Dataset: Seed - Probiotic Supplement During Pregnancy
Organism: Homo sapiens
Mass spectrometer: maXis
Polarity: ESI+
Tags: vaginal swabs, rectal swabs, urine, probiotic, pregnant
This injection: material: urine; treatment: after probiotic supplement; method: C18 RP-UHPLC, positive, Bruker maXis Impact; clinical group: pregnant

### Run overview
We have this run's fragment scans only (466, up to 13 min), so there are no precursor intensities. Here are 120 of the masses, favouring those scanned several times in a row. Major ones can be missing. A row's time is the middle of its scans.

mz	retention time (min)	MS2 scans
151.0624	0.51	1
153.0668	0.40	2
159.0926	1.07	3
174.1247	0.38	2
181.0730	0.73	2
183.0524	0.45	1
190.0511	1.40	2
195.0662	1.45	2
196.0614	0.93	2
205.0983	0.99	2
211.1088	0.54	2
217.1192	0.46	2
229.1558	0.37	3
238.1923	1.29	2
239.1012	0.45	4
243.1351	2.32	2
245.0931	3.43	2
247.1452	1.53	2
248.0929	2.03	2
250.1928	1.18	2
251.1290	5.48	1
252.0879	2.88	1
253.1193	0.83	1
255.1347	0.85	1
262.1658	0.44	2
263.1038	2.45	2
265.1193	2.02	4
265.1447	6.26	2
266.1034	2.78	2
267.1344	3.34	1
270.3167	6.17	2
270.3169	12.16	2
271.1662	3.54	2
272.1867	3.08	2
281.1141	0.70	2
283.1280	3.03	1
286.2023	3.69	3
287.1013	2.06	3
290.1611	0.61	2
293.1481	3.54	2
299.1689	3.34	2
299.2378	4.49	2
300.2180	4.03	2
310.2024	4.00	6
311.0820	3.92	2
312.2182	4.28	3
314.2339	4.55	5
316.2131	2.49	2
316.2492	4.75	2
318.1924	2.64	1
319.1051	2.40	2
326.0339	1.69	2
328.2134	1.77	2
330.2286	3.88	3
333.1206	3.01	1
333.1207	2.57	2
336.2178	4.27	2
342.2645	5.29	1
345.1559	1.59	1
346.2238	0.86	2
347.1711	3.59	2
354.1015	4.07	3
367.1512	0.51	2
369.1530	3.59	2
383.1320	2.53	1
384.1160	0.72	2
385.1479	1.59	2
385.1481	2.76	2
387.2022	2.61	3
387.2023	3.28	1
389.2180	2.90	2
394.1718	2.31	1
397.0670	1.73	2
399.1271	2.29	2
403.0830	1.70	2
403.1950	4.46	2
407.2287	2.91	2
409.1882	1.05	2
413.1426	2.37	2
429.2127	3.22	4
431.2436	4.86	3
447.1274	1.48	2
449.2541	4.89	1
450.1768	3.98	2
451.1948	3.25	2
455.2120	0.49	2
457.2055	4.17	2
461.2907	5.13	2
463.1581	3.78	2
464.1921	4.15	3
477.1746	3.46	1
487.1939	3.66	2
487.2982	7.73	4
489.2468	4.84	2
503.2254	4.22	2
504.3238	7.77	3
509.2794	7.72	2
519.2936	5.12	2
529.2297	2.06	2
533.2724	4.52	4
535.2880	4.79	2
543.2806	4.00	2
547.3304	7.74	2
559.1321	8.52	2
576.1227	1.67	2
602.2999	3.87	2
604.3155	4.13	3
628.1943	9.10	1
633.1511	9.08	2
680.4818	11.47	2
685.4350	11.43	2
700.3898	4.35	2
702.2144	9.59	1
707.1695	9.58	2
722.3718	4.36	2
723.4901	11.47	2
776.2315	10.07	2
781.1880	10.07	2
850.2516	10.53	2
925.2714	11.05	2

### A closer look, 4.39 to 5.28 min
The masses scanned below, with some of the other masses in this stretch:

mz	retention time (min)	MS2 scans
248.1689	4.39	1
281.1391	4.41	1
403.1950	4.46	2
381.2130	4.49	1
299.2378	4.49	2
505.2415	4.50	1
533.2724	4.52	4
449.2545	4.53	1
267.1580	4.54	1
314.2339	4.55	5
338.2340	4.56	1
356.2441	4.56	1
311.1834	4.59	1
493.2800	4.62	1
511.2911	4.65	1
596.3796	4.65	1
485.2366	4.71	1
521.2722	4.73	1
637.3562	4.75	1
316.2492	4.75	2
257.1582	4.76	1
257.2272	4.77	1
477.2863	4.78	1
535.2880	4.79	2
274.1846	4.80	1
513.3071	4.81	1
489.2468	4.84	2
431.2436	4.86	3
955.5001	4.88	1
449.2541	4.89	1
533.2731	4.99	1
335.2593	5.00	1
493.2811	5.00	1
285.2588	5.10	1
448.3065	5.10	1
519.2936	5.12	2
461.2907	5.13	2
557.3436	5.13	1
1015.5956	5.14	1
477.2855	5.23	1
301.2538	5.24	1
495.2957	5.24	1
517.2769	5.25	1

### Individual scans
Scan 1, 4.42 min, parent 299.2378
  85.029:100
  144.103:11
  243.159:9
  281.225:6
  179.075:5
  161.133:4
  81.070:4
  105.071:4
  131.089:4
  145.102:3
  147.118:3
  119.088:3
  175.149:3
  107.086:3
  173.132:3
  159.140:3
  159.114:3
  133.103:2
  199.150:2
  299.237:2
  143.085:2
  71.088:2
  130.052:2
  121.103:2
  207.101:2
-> Ion formula C21H31O+; adduct and structure open. A better scan would help confirm this. Some main peaks are unassigned, so the spectrum may be mixed.

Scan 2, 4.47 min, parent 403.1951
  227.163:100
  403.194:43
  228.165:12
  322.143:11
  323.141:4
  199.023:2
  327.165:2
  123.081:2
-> Likely formula C17H32O9 ([M+Na]+, ion C17H32NaO9+). Confidence 0.93.
Fragment ions: 403.194: precursor; 227.163: C11H24NaO3+

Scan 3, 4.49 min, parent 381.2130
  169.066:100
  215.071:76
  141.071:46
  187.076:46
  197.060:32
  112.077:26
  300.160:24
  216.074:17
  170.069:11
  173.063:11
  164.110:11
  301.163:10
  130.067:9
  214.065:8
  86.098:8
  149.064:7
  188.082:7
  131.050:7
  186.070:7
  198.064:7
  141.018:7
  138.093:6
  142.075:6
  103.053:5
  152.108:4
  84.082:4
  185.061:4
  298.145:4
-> Comes out with scan 2, and the two masses fit one molecule, C17H32O9, as [M+Na]+ there and [M+H]+ here. So this ion is probably C17H33O9+.
Fragment ions: 300.160: C15H24O6+•; 197.060: C13H9O2+; 187.076: C12H11O2+; 169.066: C12H9O+; 141.071: C11H9+; 141.018: C6H5O4+; 131.050: C9H7O+

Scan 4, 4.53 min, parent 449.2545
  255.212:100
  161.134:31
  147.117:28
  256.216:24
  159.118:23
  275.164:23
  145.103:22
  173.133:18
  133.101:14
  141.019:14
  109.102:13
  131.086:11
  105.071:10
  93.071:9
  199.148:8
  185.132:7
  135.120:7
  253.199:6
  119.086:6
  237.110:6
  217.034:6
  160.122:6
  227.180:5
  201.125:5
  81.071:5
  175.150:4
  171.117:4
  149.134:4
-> [M+H-H2O]+ of C25H38O8; a weak lead is Androsterone glucuronide, CC12CCC3C(CCC4CC(OC5OC(C(=O)O)C(O)C(O)C5O)CCC43C)C1CCC2=O or something close to it. Confidence 0.56. Likely class: Steroids and steroid derivatives.
Fragment ions: 255.212: C19H27+; 227.180: C17H23+; 199.148: C15H19+; 173.133: C13H17+; 171.117: C13H15+; 161.134: C12H17+; 159.118: C12H15+; 149.134: C11H17+; 147.117: C11H15+; 141.019: C6H5O4+; 133.101: C10H13+; 131.086: C10H11+; 119.086: C9H11+; 109.102: C8H13+; 105.071: C8H9+; 93.071: C7H9+; 81.071: C6H9+

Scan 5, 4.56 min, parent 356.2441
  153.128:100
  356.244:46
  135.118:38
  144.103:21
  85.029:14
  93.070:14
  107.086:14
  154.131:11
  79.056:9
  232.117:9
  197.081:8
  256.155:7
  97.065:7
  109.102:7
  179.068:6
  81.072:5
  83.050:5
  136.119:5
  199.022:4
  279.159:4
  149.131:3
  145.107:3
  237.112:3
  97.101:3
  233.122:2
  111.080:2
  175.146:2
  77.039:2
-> Likely formula C19H33NO5 ([M+H]+, ion C19H34NO5+). Confidence 0.85.
Fragment ions: 356.244: precursor; 256.155: C13H22NO4+; 153.128: C10H17O+; 144.103: C7H14NO2+; 135.118: C10H15+; 109.102: C8H13+; 107.086: C8H11+; 97.065: C6H9O+; 93.070: C7H9+; 85.029: C4H5O2+; 83.050: C5H7O+

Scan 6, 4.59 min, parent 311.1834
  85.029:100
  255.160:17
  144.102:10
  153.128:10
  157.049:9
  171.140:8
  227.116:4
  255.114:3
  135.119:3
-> Fragments with one fitting formula: 171.140 C10H19O2+, 85.029 C4H5O2+.

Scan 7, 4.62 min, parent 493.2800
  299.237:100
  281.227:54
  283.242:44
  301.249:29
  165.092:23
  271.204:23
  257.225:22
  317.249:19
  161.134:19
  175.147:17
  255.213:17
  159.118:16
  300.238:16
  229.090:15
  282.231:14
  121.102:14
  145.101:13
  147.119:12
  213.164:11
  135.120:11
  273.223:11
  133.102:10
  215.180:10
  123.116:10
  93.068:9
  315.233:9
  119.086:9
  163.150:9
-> Best ion formula, uncertain: C27H41O8+. A better scan would help confirm this.

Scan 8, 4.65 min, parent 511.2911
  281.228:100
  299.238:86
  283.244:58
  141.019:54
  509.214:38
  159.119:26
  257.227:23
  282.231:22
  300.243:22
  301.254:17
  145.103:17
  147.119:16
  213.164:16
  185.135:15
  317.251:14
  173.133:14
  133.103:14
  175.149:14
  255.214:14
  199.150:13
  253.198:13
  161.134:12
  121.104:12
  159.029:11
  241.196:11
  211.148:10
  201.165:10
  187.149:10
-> Likely formula C27H42O9 ([M+H]+, ion C27H43O9+). Confidence 0.90. Likely class: Steroids and steroid derivatives.
Fragment ions: 317.251: C21H33O2+; 301.254: C21H33O+; 299.238: C21H31O+; 283.244: C21H31+; 281.228: C21H29+; 257.227: C19H29+; 253.198: C19H25+; 241.196: C18H25+; 201.165: C15H21+; 199.150: C15H19+; 187.149: C14H19+; 185.135: C14H17+; 175.149: C13H19+; 173.133: C13H17+; 161.134: C12H17+; 159.029: C6H7O5+; 147.119: C11H15+; 145.103: C11H13+; 141.019: C6H5O4+; 133.103: C10H13+

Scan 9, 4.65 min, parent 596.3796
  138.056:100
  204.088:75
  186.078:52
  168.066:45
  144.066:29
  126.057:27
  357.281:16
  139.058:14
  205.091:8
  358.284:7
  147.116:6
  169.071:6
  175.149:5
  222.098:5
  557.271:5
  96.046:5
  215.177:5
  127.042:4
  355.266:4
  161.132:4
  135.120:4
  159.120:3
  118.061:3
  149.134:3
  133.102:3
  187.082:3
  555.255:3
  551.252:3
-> [M+H]+ of C32H53NO9; a weak lead is CC(=O)NC1C(OC2CC3C4CCC(C(C)CCC(=O)O)C4(C)CCC3C3(C)CCC(O)CC23)OC(CO)C(O)C1O or something close to it. Confidence 0.52. Likely class: Steroids and steroid derivatives.
Fragment ions: 357.281: C24H37O2+; 355.266: C24H35O2+; 222.098: C8H16NO6+; 204.088: C8H14NO5+; 186.078: C8H12NO4+; 175.149: C13H19+; 168.066: C8H10NO3+; 144.066: C6H10NO3+; 138.056: C7H8NO2+; 96.046: C5H6NO+
Possible structures for C32H53NO9 [M+H]+ (probability): 0.11 CC(=O)NC1C(OC2CC3C4CCC(C(C)CCC(=O)O)C4(C)CCC3C3(C)CCC(O)CC23)OC(CO)C(O)C1O; 0.08 CC(=O)NC1C(OC2CCC3(C)C(C2)CC(O)C2C3CCC3(C)C(C(C)CCC(=O)O)CCC23)OC(CO)C(O)C1O; 0.05 CC(=O)NC1C(OC2CC3CC(O)CCC3(C)C3CCC4(C)C(C(C)CCC(=O)O)CCC4C23)OC(CO)C(O)C1O; 0.05 CC(=O)NC1C(OC2CCC3(C)C(CCC4C3CC(O)C3(C)C(C(C)CCC(=O)O)CCC43)C2)OC(CO)C(O)C1O; 0.04 CC(=O)NC1C(OC2CCC3(C)C(C2)C(O)CC2C4CCC(C(C)CCC(=O)O)C4(C)CCC23)OC(CO)C(O)C1O; 0.67 not listed

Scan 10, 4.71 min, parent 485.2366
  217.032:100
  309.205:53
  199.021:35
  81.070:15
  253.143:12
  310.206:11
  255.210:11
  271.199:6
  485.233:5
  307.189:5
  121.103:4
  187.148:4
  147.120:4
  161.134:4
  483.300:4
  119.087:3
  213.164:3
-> Likely formula C22H38O10 ([M+Na]+, ion C22H38NaO10+). Confidence 0.85.
Fragment ions: 309.205: C16H30NaO4+; 307.189: C16H28NaO4+; 253.143: C12H22NaO4+; 199.021: C6H8NaO6+; 121.103: C9H13+; 81.070: C6H9+

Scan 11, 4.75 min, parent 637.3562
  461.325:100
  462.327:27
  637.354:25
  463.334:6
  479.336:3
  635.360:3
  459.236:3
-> Best ion formula, uncertain: C32H54NaO11+. Another ion of the same compound would help confirm this. Confidence 0.65.
Fragment ions: 637.354: precursor; 461.325: C26H46NaO5+

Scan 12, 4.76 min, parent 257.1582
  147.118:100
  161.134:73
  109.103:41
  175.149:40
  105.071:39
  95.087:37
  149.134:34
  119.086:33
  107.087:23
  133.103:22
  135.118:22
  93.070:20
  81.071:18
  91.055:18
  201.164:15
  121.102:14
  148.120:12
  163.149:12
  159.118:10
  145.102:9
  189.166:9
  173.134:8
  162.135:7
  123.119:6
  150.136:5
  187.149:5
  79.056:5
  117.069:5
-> Ranked ion formulas (unconfirmed): C14H25O2S+, score 0.74. Under C14H25O2S+: fragment formulas: 189.166 C14H21+, 187.149 C14H19+, 175.149 C13H19+, 173.134 C13H17+, 163.149 C12H19+, 161.134 C12H17+, 159.118 C12H15+, 149.134 C11H17+, 147.118 C11H15+, 145.102 C11H13+, 135.118 C10H15+, 133.103 C10H13+, 123.119 C9H15+, 121.102 C9H13+, 119.086 C9H11+, 109.103 C8H13+, 107.087 C8H11+, 105.071 C8H9+, 95.087 C7H11+, 93.070 C7H9+, 91.055 C7H7+, 81.071 C6H9+.

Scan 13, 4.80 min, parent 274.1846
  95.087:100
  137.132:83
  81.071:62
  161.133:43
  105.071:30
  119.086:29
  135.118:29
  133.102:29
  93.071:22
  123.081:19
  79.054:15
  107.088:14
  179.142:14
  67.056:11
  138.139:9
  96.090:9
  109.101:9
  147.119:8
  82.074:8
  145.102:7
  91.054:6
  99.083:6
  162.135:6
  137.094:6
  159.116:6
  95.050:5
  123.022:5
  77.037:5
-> Best ion formula, uncertain: C14H28NO2S+. Confidence 0.71.
Fragment ions: 161.133: C12H17+; 147.119: C11H15+; 145.102: C11H13+; 137.132: C10H17+; 135.118: C10H15+; 133.102: C10H13+; 123.081: C8H11O+; 119.086: C9H11+; 109.101: C8H13+; 105.071: C8H9+; 95.087: C7H11+; 95.050: C6H7O+; 93.071: C7H9+; 91.054: C7H7+; 81.071: C6H9+; 79.054: C6H7+

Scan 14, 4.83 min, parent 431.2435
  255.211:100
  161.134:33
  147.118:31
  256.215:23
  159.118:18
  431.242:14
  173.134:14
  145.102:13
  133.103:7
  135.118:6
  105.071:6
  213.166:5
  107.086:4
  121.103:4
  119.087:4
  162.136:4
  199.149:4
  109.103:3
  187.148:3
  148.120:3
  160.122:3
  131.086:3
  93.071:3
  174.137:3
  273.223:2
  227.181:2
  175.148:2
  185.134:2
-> Likely Androsterone glucuronide, CC12CCC3C(CCC4CC(OC5OC(C(=O)O)C(O)C(O)C5O)CCC43C)C1CCC2=O or a close isomer (C25H38O8, [M+H-2H2O]+). Confidence 0.82. Likely class: Steroids and steroid derivatives.
Fragment ions: 431.242: precursor; 255.211: C19H27+; 213.166: C16H21+; 173.134: C13H17+; 161.134: C12H17+; 159.118: C12H15+; 147.118: C11H15+; 145.102: C11H13+; 135.118: C10H15+; 133.103: C10H13+; 121.103: C9H13+; 107.086: C8H11+; 105.071: C8H9+

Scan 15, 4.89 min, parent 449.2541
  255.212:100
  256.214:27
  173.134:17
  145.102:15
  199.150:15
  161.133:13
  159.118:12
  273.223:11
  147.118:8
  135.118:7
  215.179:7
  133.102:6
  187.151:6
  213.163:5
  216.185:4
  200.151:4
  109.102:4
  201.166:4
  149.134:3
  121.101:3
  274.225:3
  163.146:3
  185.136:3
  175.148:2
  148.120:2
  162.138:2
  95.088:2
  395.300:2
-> Elutes with scan 14, and together they fit one molecule, C25H38O8, as [M+H-2H2O]+ there and [M+H-H2O]+ here. [M+H-H2O]+ of C25H38O8; a weak lead is Androsterone glucuronide, CC12CCC3C(CCC4CC(OC5OC(C(=O)O)C(O)C(O)C5O)CCC43C)C1CCC2=O or something close to it. Confidence 0.57. Likely class: Steroids and steroid derivatives.
Fragment ions: 273.223: C19H29O+; 255.212: C19H27+; 199.150: C15H19+; 173.134: C13H17+; 161.133: C12H17+; 159.118: C12H15+; 147.118: C11H15+; 145.102: C11H13+; 135.118: C10H15+; 133.102: C10H13+

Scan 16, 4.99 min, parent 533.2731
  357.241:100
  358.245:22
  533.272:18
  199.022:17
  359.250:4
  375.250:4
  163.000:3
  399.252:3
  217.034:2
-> Likely formula C27H42O9 ([M+Na]+, ion C27H42NaO9+). Confidence 0.89. Likely class: Steroids and steroid derivatives.
Fragment ions: 533.272: precursor; 357.241: C21H34NaO3+; 199.022: C6H8NaO6+
Possible structures for C27H42O9 [M+Na]+ (probability): 0.08 17alpha-hydroxypregnanolone glucuronide, CC(=O)C1(O)CCC2C3CCC4CC(OC5OC(C(=O)O)C(O)C(O)C5O)CCC4(C)C3CCC21C; 0.06 CC12CCC(O)CC1CCC1C2CCC2(C)C(C(=O)COC3OC(C(=O)O)C(O)C(O)C3O)CCC12; 0.86 not listed

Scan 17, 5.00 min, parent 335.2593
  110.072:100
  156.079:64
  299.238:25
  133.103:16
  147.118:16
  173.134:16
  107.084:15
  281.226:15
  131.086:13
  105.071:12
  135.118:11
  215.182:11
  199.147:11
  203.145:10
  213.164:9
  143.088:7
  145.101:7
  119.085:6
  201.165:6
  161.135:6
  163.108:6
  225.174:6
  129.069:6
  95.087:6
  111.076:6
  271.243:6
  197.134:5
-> Best ion formula, uncertain: C21H35O3+. Confidence 0.77. Likely class: Steroids and steroid derivatives.
Fragment ions: 299.238: C21H31O+ (2 H2O lost); 271.243: C20H31+ (CH2O2 + H2O lost); 215.182: C16H23+; 203.145: C14H19O+; 201.165: C15H21+; 173.134: C13H17+; 147.118: C11H15+; 135.118: C10H15+; 131.086: C10H11+; 119.085: C9H11+; 105.071: C8H9+; 95.087: C7H11+
Possible structures for C21H34O3 [M+H]+ (probability): 0.07 5alpha-pregnan-3alpha,11beta-diol-20-one, CC(=O)C1CCC2C3CCC4CC(O)CCC4(C)C3C(O)CC12C; 0.07 CC(=O)C1CCC2C3CC(O)C4CC(O)CCC4(C)C3CCC12C; 0.04 CC(=O)C1(O)CCC2C3CCC4CC(O)CCC4(C)C3CCC21C; 0.82 not listed

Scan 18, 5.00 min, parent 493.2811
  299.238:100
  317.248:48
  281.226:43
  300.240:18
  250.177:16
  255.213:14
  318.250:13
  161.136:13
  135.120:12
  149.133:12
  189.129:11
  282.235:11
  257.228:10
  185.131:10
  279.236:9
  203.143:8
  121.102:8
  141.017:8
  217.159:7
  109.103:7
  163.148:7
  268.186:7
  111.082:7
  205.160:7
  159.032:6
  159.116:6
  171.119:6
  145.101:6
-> Neutral losses: C6H8O6 to 317.248. Fragments with one fitting formula: 171.119 C13H15+, 149.133 C11H17+, 121.102 C9H13+, 111.082 C7H11O+.

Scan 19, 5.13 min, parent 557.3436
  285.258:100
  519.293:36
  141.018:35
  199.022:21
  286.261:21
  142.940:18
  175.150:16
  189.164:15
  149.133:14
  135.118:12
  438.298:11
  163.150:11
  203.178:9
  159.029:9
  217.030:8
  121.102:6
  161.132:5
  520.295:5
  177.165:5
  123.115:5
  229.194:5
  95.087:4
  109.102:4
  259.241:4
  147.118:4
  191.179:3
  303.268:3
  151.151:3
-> Likely formula C28H45NO9 ([M+NH4]+, ion C28H49N2O9+). Confidence 0.73. Likely class: Steroids and steroid derivatives.
Fragment ions: 285.258: C21H33+; 259.241: C14H31N2O2+; 229.194: C12H25N2O2+; 199.022: C3H7N2O8+; 177.165: C13H21+; 175.150: C13H19+; 163.150: C12H19+; 149.133: C11H17+; 135.118: C10H15+; 121.102: C9H13+; 109.102: C8H13+; 95.087: C7H11+
Possible structures for C28H45NO9 [M+NH4]+ (probability): 0.07 CC(OC1OC(C(=O)O)C(O)C(O)C1O)C1CCC2C3CCC4CC(OC(N)=O)CCC4(C)C3CCC12C (in silico); 0.03 CC(OC(N)=O)C1CCC2C3CCC4CC(OC5OC(C(=O)O)C(O)C(O)C5O)CCC4(C)C3CCC12C (in silico); 0.90 not listed

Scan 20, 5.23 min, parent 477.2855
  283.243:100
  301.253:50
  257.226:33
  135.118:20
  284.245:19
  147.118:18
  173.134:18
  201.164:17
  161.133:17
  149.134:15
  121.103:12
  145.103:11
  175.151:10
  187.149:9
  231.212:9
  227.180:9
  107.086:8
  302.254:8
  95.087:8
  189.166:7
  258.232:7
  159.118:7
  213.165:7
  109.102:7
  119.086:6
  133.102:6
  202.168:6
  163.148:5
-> Best ion formula, uncertain: C27H41O7+. Confidence 0.72.
Fragment ions: 301.253: C21H33O+; 283.243: C21H31+; 231.212: C17H27+; 227.180: C17H23+; 213.165: C16H21+; 189.166: C14H21+; 187.149: C14H19+; 173.134: C13H17+; 161.133: C12H17+; 159.118: C12H15+; 149.134: C11H17+; 147.118: C11H15+; 145.103: C11H13+; 135.118: C10H15+; 133.102: C10H13+; 121.103: C9H13+; 119.086: C9H11+; 109.102: C8H13+; 107.086: C8H11+; 95.087: C7H11+

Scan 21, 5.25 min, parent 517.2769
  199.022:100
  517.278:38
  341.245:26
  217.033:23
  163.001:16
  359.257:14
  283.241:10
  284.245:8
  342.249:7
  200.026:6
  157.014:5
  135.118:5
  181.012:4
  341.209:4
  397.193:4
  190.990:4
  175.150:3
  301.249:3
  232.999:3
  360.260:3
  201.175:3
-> Likely formula C27H42O8 ([M+Na]+, ion C27H42NaO8+). Confidence 0.90. Likely class: Steroids and steroid derivatives.
Fragment ions: 517.278: precursor; 359.257: C21H36NaO3+; 341.245: C21H34NaO2+; 341.209: C20H30NaO3+; 217.033: C6H10NaO7+; 199.022: C6H8NaO6+; 181.012: C6H6NaO5+; 163.001: C6H4NaO4+; 157.014: C6H5O5+; 135.118: C10H15+
Possible structures for C27H42O8 [M+Na]+ (probability): 0.17 CC(=O)C1CCC2C3CCC4CC(OC5OC(C(=O)O)C(O)C(O)C5O)CCC4(C)C3CCC12C (in silico); 0.83 not listed

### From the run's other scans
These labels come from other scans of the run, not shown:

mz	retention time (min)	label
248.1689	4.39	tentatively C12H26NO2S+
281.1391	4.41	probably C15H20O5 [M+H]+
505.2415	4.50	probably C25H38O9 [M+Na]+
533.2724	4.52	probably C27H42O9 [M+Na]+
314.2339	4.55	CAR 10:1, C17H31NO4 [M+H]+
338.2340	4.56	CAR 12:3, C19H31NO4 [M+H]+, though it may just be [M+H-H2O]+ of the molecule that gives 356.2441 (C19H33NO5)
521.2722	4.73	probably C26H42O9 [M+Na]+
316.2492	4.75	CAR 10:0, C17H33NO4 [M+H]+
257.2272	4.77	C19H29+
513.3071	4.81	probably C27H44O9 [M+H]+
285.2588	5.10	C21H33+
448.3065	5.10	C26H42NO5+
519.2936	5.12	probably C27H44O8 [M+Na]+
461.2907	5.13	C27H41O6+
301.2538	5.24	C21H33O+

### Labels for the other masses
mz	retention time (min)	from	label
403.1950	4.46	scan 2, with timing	probably [M+Na]+ of the molecule that gives 381.2130 (C17H32O9)
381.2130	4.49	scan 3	probably C17H32O9 [M+H]+
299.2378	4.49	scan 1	probably C21H31O+ (the spectrum may be mixed)
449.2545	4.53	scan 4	tentatively Androsterone glucuronide or an isomer, C25H38O8 [M+H-H2O]+
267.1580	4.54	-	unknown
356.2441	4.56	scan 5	probably C19H33NO5 [M+H]+
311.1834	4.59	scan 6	unknown
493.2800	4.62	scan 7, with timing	probably [M+H-H2O]+ of the molecule that gives 511.2911 (C27H42O9)
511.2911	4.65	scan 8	probably C27H42O9 [M+H]+
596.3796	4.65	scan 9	tentatively CC(=O)NC1C(OC2CC3C4CCC(C(C)CCC(=O)O)C4(C)CCC3C3(C)CCC(O)CC23)OC(CO)C(O)C1O or an isomer, C32H53NO9 [M+H]+
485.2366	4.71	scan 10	probably C22H38O10 [M+Na]+
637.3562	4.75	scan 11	tentatively C32H54NaO11+
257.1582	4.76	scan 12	unknown
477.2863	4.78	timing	probably [M+H-2H2O]+ of the molecule that gives 513.3071 (C27H44O9)
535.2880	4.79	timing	probably [M+Na]+ of the molecule that gives 513.3071 (C27H44O9)
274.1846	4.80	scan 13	tentatively C14H28NO2S+
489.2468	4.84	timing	probably [M+Na]+ of the molecule that gives 431.2436 (likely Androsterone glucuronide or an isomer)
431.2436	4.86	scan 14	likely Androsterone glucuronide or an isomer, C25H38O8 [M+H-2H2O]+
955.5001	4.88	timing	probably [2M+Na]+ of the molecule that gives 431.2436 (likely Androsterone glucuronide or an isomer)
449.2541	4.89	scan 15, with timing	probably [M+H-H2O]+ of the molecule that gives 431.2436 (likely Androsterone glucuronide or an isomer)
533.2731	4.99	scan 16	probably C27H42O9 [M+Na]+
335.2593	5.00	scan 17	tentatively C21H35O3+
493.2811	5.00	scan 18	unknown
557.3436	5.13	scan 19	probably C28H45NO9 [M+NH4]+
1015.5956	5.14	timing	probably [2M+Na]+ of the molecule that gives 519.2936 (C27H44O8)
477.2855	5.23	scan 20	tentatively C27H41O7+
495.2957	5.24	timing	probably [M+H]+ of the molecule that gives 517.2769 (C27H42O8)
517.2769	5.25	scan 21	probably C27H42O8 [M+Na]+

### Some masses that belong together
- At 4.49 min, 2 masses probably come from one molecule, C17H32O9: 381.2130 [M+H]+ and 403.1950 [M+Na]+.
- At 4.65 min, 2 masses probably come from one molecule, C27H42O9: 511.2911 [M+H]+ and 493.2800 [M+H-H2O]+.
- At 4.81 min, 3 masses probably come from one molecule, C27H44O9: 513.3071 [M+H]+, 535.2880 [M+Na]+ and 477.2863 [M+H-2H2O]+.
- At 4.86 min, 4 masses probably come from one molecule, likely Androsterone glucuronide or an isomer (C25H38O8): 431.2436 [M+H-2H2O]+, 489.2468 [M+Na]+, 449.2541 [M+H-H2O]+ and 955.5001 [2M+Na]+.
- At 5.12 min, 2 masses probably come from one molecule, C27H44O8: 519.2936 [M+Na]+ and 1015.5956 [2M+Na]+.
- At 5.25 min, 2 masses probably come from one molecule, C27H42O8: 517.2769 [M+Na]+ and 495.2957 [M+H]+.